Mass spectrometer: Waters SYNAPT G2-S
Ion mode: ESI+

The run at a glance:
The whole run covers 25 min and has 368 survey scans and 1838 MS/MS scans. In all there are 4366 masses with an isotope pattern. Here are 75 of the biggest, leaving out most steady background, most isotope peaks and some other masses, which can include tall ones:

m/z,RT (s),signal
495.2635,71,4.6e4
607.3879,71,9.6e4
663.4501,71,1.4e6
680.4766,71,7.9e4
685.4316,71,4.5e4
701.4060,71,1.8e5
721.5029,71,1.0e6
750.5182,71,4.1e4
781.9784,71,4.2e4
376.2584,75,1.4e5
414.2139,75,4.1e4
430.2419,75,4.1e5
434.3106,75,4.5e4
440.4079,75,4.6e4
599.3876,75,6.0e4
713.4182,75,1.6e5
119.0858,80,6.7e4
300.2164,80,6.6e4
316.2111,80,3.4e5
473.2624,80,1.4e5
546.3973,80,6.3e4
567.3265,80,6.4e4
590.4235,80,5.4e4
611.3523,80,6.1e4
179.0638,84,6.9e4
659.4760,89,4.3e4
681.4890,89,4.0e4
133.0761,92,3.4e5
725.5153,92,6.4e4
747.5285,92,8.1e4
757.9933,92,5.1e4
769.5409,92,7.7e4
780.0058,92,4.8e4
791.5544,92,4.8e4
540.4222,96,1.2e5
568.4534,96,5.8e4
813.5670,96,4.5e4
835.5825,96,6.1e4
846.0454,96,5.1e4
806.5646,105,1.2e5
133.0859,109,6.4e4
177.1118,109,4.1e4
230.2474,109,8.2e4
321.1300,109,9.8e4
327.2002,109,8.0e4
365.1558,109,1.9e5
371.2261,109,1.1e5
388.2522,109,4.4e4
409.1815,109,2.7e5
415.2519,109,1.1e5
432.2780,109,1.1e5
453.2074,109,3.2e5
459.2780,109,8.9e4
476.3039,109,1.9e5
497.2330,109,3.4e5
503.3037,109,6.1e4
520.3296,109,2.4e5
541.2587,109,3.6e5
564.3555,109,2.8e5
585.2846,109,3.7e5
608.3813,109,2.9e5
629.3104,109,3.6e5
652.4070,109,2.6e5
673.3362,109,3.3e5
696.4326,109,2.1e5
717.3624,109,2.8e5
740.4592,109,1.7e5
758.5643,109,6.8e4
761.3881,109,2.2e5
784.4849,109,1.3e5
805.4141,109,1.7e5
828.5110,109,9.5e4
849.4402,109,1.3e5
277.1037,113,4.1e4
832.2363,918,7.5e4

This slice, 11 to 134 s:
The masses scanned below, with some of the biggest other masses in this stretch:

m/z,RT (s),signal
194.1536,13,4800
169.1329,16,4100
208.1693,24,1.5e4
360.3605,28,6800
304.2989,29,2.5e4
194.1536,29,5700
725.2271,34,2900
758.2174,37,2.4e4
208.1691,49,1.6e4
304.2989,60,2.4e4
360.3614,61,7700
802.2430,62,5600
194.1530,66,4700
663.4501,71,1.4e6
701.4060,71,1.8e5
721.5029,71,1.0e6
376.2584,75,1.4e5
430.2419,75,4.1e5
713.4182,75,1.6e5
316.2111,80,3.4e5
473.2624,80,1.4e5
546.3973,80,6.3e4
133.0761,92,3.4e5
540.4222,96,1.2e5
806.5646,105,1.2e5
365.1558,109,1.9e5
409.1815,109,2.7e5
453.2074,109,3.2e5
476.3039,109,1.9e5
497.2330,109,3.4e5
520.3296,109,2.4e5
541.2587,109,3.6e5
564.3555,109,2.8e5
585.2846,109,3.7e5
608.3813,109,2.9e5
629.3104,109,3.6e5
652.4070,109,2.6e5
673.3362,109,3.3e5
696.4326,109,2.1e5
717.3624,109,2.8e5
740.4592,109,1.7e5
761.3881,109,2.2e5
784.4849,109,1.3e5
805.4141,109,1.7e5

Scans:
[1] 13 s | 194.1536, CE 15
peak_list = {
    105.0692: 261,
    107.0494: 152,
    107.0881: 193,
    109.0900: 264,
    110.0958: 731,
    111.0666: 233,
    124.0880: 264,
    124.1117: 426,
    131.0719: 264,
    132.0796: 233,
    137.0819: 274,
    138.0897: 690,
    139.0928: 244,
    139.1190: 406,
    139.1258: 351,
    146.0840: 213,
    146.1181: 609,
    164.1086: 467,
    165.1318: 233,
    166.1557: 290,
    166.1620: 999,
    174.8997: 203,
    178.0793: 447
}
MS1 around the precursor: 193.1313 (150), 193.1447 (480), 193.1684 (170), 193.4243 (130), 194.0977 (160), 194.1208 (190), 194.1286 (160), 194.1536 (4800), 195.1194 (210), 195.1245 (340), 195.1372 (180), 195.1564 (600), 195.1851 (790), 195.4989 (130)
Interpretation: Best ion formula, uncertain: C12H20NO+. A better scan would help confirm this.

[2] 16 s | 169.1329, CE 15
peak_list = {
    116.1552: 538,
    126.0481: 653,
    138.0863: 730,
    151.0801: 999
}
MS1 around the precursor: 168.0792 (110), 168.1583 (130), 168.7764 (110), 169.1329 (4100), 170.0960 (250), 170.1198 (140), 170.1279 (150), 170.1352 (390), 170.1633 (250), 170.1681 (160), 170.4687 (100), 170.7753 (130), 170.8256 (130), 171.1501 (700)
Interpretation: Best ion formula, uncertain: C9H17N2O+. A better scan would help confirm this. Much of the strong signal is not assigned to this ion.

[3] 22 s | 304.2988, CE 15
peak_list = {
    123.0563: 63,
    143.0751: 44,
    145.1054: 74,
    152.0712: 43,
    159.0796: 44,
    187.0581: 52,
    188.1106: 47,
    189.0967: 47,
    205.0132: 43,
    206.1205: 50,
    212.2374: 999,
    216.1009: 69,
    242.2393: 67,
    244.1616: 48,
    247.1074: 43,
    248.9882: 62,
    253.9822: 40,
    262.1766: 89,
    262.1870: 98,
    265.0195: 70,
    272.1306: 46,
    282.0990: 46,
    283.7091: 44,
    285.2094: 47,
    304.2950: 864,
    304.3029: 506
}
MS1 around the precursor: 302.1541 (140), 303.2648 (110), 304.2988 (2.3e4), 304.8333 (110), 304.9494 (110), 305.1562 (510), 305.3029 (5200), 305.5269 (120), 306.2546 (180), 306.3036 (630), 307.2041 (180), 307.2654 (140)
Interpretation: [M]+ of C21H38N; a weak lead is Benzododecinium, CCCCCCCCCCCC[N+](C)(C)Cc1ccccc1 or something close to it. (p = 0.56).
Annotated peaks:
  212.2374 C14H30N+
  304.3029 C21H38N+ (precursor)

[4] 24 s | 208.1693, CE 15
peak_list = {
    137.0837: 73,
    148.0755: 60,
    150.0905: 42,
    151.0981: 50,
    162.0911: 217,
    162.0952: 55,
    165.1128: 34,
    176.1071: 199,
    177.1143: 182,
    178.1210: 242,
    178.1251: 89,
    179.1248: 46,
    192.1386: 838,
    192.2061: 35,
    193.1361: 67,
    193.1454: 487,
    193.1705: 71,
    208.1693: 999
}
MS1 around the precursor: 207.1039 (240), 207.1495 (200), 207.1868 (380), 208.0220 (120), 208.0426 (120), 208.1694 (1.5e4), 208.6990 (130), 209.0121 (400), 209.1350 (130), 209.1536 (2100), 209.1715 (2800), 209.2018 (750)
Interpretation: Best ion formula, uncertain: C13H22NO+. This ion alone may not settle the call. (p = 0.74).
Annotated peaks:
  150.0905 C9H12NO+
  192.1386 C12H18NO+
  193.1454 C12H19NO+•
  208.1693 C13H22NO+ (precursor)

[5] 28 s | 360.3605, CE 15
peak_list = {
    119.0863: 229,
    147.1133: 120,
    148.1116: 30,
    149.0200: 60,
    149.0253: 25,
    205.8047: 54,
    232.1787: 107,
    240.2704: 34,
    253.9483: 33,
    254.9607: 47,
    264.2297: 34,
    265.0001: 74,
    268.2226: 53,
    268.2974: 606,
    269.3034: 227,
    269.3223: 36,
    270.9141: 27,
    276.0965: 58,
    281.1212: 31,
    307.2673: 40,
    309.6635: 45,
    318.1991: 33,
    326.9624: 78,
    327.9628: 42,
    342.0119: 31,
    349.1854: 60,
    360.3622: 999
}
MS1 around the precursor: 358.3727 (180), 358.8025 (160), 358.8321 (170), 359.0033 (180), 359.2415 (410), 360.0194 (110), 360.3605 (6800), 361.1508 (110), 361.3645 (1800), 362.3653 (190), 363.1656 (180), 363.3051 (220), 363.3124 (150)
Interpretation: Ion formula C25H46N+; adduct and structure open.

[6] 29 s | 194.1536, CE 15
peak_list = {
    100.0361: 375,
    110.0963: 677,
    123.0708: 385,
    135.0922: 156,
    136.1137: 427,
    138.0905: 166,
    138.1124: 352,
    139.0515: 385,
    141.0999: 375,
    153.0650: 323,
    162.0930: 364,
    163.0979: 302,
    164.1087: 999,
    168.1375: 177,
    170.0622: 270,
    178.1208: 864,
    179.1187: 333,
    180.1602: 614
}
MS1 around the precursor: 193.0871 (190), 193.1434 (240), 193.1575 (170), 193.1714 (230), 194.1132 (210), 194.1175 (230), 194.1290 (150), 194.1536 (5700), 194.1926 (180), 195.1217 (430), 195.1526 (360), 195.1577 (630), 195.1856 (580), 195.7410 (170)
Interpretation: Best ion formula, uncertain: C12H20NO+. Much of the strong signal is not assigned to this ion.

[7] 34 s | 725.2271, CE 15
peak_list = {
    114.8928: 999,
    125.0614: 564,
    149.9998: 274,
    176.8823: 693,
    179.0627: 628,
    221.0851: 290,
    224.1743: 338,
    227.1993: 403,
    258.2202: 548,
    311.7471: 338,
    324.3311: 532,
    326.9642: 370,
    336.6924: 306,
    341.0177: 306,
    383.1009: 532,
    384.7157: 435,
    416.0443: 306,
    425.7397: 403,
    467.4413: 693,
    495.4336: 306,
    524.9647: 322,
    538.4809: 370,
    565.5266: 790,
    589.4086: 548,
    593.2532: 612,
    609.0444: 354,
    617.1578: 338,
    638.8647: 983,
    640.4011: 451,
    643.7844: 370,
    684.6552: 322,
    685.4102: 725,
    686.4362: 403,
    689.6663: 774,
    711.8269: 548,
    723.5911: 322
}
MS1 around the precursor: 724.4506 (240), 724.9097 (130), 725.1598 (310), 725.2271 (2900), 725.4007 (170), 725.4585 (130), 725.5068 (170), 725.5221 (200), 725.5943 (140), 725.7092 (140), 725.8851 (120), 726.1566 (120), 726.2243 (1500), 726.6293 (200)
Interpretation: Best ion formula, uncertain: C33H41O18+. Much of the strong signal is not assigned to this ion. The spectrum may be mixed.

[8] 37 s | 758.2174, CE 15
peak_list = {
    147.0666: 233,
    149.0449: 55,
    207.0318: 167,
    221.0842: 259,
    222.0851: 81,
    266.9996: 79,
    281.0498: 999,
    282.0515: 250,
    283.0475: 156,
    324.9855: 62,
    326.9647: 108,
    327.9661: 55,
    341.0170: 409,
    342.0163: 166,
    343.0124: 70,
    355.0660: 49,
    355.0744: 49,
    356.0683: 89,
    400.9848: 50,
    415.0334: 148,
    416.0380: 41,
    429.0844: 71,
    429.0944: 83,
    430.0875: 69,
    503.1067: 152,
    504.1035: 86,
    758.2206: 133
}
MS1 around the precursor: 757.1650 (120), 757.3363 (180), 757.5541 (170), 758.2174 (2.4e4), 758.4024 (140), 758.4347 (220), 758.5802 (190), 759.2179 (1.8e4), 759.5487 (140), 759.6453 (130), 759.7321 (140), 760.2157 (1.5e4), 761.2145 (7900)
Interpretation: Likely siloxane background ion. (p = 0.95)

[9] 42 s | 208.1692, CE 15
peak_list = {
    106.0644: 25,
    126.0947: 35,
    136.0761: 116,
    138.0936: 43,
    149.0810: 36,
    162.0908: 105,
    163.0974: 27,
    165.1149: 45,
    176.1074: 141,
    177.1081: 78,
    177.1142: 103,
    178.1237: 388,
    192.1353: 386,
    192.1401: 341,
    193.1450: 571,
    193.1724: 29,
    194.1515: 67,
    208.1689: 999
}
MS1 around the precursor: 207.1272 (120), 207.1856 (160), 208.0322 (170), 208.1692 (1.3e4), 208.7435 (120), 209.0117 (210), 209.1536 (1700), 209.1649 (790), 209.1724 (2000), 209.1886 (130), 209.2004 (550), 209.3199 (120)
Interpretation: Best ion formula, uncertain: C13H22NO+. This ion alone may not settle the call.

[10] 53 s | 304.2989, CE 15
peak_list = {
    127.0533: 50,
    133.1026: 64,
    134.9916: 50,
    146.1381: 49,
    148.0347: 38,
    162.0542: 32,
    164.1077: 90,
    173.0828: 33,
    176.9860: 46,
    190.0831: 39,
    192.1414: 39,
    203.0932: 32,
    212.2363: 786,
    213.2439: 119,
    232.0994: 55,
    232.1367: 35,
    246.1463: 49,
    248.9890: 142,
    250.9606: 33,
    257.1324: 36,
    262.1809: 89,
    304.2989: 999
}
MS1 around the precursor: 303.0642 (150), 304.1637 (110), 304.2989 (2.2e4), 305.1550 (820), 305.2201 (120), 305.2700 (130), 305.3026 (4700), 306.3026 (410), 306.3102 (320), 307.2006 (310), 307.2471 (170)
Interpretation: [M]+ of C21H38N; a weak lead is Benzododecinium, CCCCCCCCCCCC[N+](C)(C)Cc1ccccc1 or something close to it. (p = 0.56). Class: Benzene and substituted derivatives.
Annotated peaks:
  133.1026 C10H13+
  212.2363 C14H30N+
  304.2989 C21H38N+ (precursor)

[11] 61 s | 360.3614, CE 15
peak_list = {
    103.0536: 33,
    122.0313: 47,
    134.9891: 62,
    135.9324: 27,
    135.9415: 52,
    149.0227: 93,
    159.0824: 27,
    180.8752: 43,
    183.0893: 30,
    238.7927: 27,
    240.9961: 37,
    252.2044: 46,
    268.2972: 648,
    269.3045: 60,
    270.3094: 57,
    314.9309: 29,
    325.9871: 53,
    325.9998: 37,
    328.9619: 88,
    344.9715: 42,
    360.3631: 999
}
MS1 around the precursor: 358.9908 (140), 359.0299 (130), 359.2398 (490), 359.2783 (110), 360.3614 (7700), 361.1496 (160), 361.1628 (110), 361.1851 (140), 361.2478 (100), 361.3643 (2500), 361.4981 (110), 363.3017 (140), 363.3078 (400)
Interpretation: Best ion formula, uncertain: C25H46N+.

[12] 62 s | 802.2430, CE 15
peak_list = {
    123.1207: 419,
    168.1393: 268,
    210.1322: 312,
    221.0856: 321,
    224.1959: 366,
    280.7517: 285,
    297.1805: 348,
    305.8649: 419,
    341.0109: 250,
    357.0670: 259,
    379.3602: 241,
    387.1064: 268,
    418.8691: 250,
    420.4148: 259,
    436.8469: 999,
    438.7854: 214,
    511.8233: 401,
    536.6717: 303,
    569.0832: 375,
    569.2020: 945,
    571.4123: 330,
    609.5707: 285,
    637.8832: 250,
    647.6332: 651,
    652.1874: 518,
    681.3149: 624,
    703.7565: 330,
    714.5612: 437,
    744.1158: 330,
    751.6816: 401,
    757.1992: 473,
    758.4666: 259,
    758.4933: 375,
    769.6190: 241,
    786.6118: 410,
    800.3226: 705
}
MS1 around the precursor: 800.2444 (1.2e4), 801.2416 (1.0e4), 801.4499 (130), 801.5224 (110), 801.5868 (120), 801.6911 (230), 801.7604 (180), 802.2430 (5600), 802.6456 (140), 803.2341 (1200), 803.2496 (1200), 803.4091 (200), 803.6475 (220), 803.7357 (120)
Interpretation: Fragments with one fitting formula: 168.1393 C10H18NO+.

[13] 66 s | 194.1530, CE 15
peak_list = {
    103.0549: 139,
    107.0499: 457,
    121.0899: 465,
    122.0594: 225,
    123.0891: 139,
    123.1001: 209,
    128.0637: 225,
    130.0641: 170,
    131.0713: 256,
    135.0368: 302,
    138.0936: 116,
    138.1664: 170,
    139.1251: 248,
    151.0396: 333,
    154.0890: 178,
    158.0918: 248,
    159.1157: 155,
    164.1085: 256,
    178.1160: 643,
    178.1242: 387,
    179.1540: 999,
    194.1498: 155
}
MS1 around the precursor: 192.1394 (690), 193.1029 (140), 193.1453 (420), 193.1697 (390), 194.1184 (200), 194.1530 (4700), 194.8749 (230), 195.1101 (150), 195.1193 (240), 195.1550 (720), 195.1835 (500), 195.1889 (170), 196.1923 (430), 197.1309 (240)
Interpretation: Best ion formula, uncertain: C12H20NO+. A better scan would help confirm this. Much of the strong signal is not assigned to this ion.

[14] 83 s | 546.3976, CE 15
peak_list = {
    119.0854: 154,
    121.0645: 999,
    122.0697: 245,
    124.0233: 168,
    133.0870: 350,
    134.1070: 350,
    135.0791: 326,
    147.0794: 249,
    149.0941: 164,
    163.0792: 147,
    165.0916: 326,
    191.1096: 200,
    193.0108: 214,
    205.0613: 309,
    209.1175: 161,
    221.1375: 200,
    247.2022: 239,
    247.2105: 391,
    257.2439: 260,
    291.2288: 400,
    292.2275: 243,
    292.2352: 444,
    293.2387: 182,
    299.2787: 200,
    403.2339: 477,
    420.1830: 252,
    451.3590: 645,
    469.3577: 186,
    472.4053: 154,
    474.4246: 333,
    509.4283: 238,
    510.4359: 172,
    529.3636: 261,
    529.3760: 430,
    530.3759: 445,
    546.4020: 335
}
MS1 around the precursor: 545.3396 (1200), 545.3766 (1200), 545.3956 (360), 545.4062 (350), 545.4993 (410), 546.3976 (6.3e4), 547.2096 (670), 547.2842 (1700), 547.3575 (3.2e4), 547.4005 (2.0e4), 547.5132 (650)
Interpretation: Best ion formula, uncertain: C29H56NO8+. The call may need more than this one scan.

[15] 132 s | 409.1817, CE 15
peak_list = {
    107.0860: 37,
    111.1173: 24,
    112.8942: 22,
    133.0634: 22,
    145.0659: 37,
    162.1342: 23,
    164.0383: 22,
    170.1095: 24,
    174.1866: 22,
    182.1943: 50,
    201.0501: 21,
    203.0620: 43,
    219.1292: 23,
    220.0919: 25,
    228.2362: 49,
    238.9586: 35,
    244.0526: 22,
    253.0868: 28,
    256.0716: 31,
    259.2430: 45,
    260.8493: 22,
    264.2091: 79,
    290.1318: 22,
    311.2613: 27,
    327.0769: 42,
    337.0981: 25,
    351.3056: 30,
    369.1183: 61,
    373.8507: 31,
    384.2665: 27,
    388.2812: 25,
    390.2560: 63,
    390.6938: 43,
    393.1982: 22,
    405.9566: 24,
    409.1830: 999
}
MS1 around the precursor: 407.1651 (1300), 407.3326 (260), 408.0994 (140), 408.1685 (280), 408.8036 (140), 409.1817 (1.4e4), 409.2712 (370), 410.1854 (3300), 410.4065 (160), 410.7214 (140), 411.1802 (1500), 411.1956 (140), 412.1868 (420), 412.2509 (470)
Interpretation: Fragments with one fitting formula: 174.1866 C10H24NO+, 111.1173 C8H15+, 107.0860 C8H11+.

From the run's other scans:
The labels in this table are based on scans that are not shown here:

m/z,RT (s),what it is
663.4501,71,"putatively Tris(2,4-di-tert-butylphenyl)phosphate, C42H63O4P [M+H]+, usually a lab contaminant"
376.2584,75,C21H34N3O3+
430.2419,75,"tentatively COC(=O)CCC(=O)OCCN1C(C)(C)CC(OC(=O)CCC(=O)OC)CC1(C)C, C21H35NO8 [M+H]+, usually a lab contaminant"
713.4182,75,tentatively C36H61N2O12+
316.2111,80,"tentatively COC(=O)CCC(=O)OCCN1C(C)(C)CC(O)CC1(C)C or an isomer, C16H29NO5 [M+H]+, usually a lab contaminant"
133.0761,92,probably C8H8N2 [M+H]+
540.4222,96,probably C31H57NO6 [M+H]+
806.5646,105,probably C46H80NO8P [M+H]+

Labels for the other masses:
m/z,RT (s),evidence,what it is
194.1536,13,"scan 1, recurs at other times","tentatively C12H20NO+ (perhaps background, or a peak's tail)"
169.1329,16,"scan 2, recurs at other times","tentatively C9H17N2O+ (the spectrum may be mixed) (perhaps background, or a peak's tail)"
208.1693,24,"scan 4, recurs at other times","tentatively C13H22NO+ (perhaps background, or a peak's tail)"
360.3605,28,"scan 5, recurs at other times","probably C25H46N+ (perhaps background, or a peak's tail)"
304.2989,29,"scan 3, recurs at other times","tentatively Benzododecinium or an isomer, C21H38N [M]+, usually a lab contaminant (perhaps background, or a peak's tail)"
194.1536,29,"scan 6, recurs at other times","tentatively C12H20NO+ (the spectrum may be mixed) (perhaps background, or a peak's tail)"
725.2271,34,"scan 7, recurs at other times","tentatively C33H41O18+ (the spectrum may be mixed) (perhaps background, or a peak's tail)"
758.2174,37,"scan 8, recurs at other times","probably a siloxane background ion (perhaps background, or a peak's tail)"
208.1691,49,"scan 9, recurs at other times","tentatively C13H22NO+ (perhaps background, or a peak's tail)"
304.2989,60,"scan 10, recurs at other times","tentatively Benzododecinium or an isomer, C21H38N [M]+, usually a lab contaminant (perhaps background, or a peak's tail)"
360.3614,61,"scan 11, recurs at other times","tentatively C25H46N+ (perhaps background, or a peak's tail)"
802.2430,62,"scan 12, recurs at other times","no label (perhaps background, or a peak's tail)"
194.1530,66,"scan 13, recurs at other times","tentatively C12H20NO+ (the spectrum may be mixed) (perhaps background, or a peak's tail)"
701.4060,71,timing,"probably [M+K]+ of the molecule that gives 663.4501 (putatively Tris(2,4-di-tert-butylphenyl)phosphate), usually a lab contaminant"
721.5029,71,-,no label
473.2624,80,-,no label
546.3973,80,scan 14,"tentatively C29H56NO8+, in a PEG-type series, so probably a contaminant"
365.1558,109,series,"probably a PEG-type polymer or detergent, in a series 44.026 Da apart in neutral mass"
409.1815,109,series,"probably a PEG-type polymer or detergent, in a series 44.026 Da apart in neutral mass"
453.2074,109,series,"probably a PEG-type polymer or detergent, in a series 44.026 Da apart in neutral mass"
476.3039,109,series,"probably a PEG-type polymer or detergent, in a series 44.026 Da apart in neutral mass"
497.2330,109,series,"probably a PEG-type polymer or detergent, in a series 44.026 Da apart in neutral mass"
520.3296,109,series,"probably a PEG-type polymer or detergent, in a series 44.026 Da apart in neutral mass"
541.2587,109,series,"probably a PEG-type polymer or detergent, in a series 44.026 Da apart in neutral mass"
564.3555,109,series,"probably a PEG-type polymer or detergent, in a series 44.026 Da apart in neutral mass"
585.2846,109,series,"probably a PEG-type polymer or detergent, in a series 44.026 Da apart in neutral mass"
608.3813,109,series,"probably a PEG-type polymer or detergent, in a series 44.026 Da apart in neutral mass"
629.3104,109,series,"probably a PEG-type polymer or detergent, in a series 44.026 Da apart in neutral mass"
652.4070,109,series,"probably a PEG-type polymer or detergent, in a series 44.026 Da apart in neutral mass"
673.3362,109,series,"probably a PEG-type polymer or detergent, in a series 44.026 Da apart in neutral mass"
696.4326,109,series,"probably a PEG-type polymer or detergent, in a series 44.026 Da apart in neutral mass"
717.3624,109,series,"probably a PEG-type polymer or detergent, in a series 44.026 Da apart in neutral mass"
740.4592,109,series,"probably a PEG-type polymer or detergent, in a series 44.026 Da apart in neutral mass"
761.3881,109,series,"probably a PEG-type polymer or detergent, in a series 44.026 Da apart in neutral mass"
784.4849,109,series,"probably a PEG-type polymer or detergent, in a series 44.026 Da apart in neutral mass"
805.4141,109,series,"probably a PEG-type polymer or detergent, in a series 44.026 Da apart in neutral mass"

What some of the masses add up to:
- At 71 s, 2 masses probably come from one molecule, putatively Tris(2,4-di-tert-butylphenyl)phosphate (C42H63O4P), usually a lab contaminant: 663.4501 [M+H]+ and 701.4060 [M+K]+.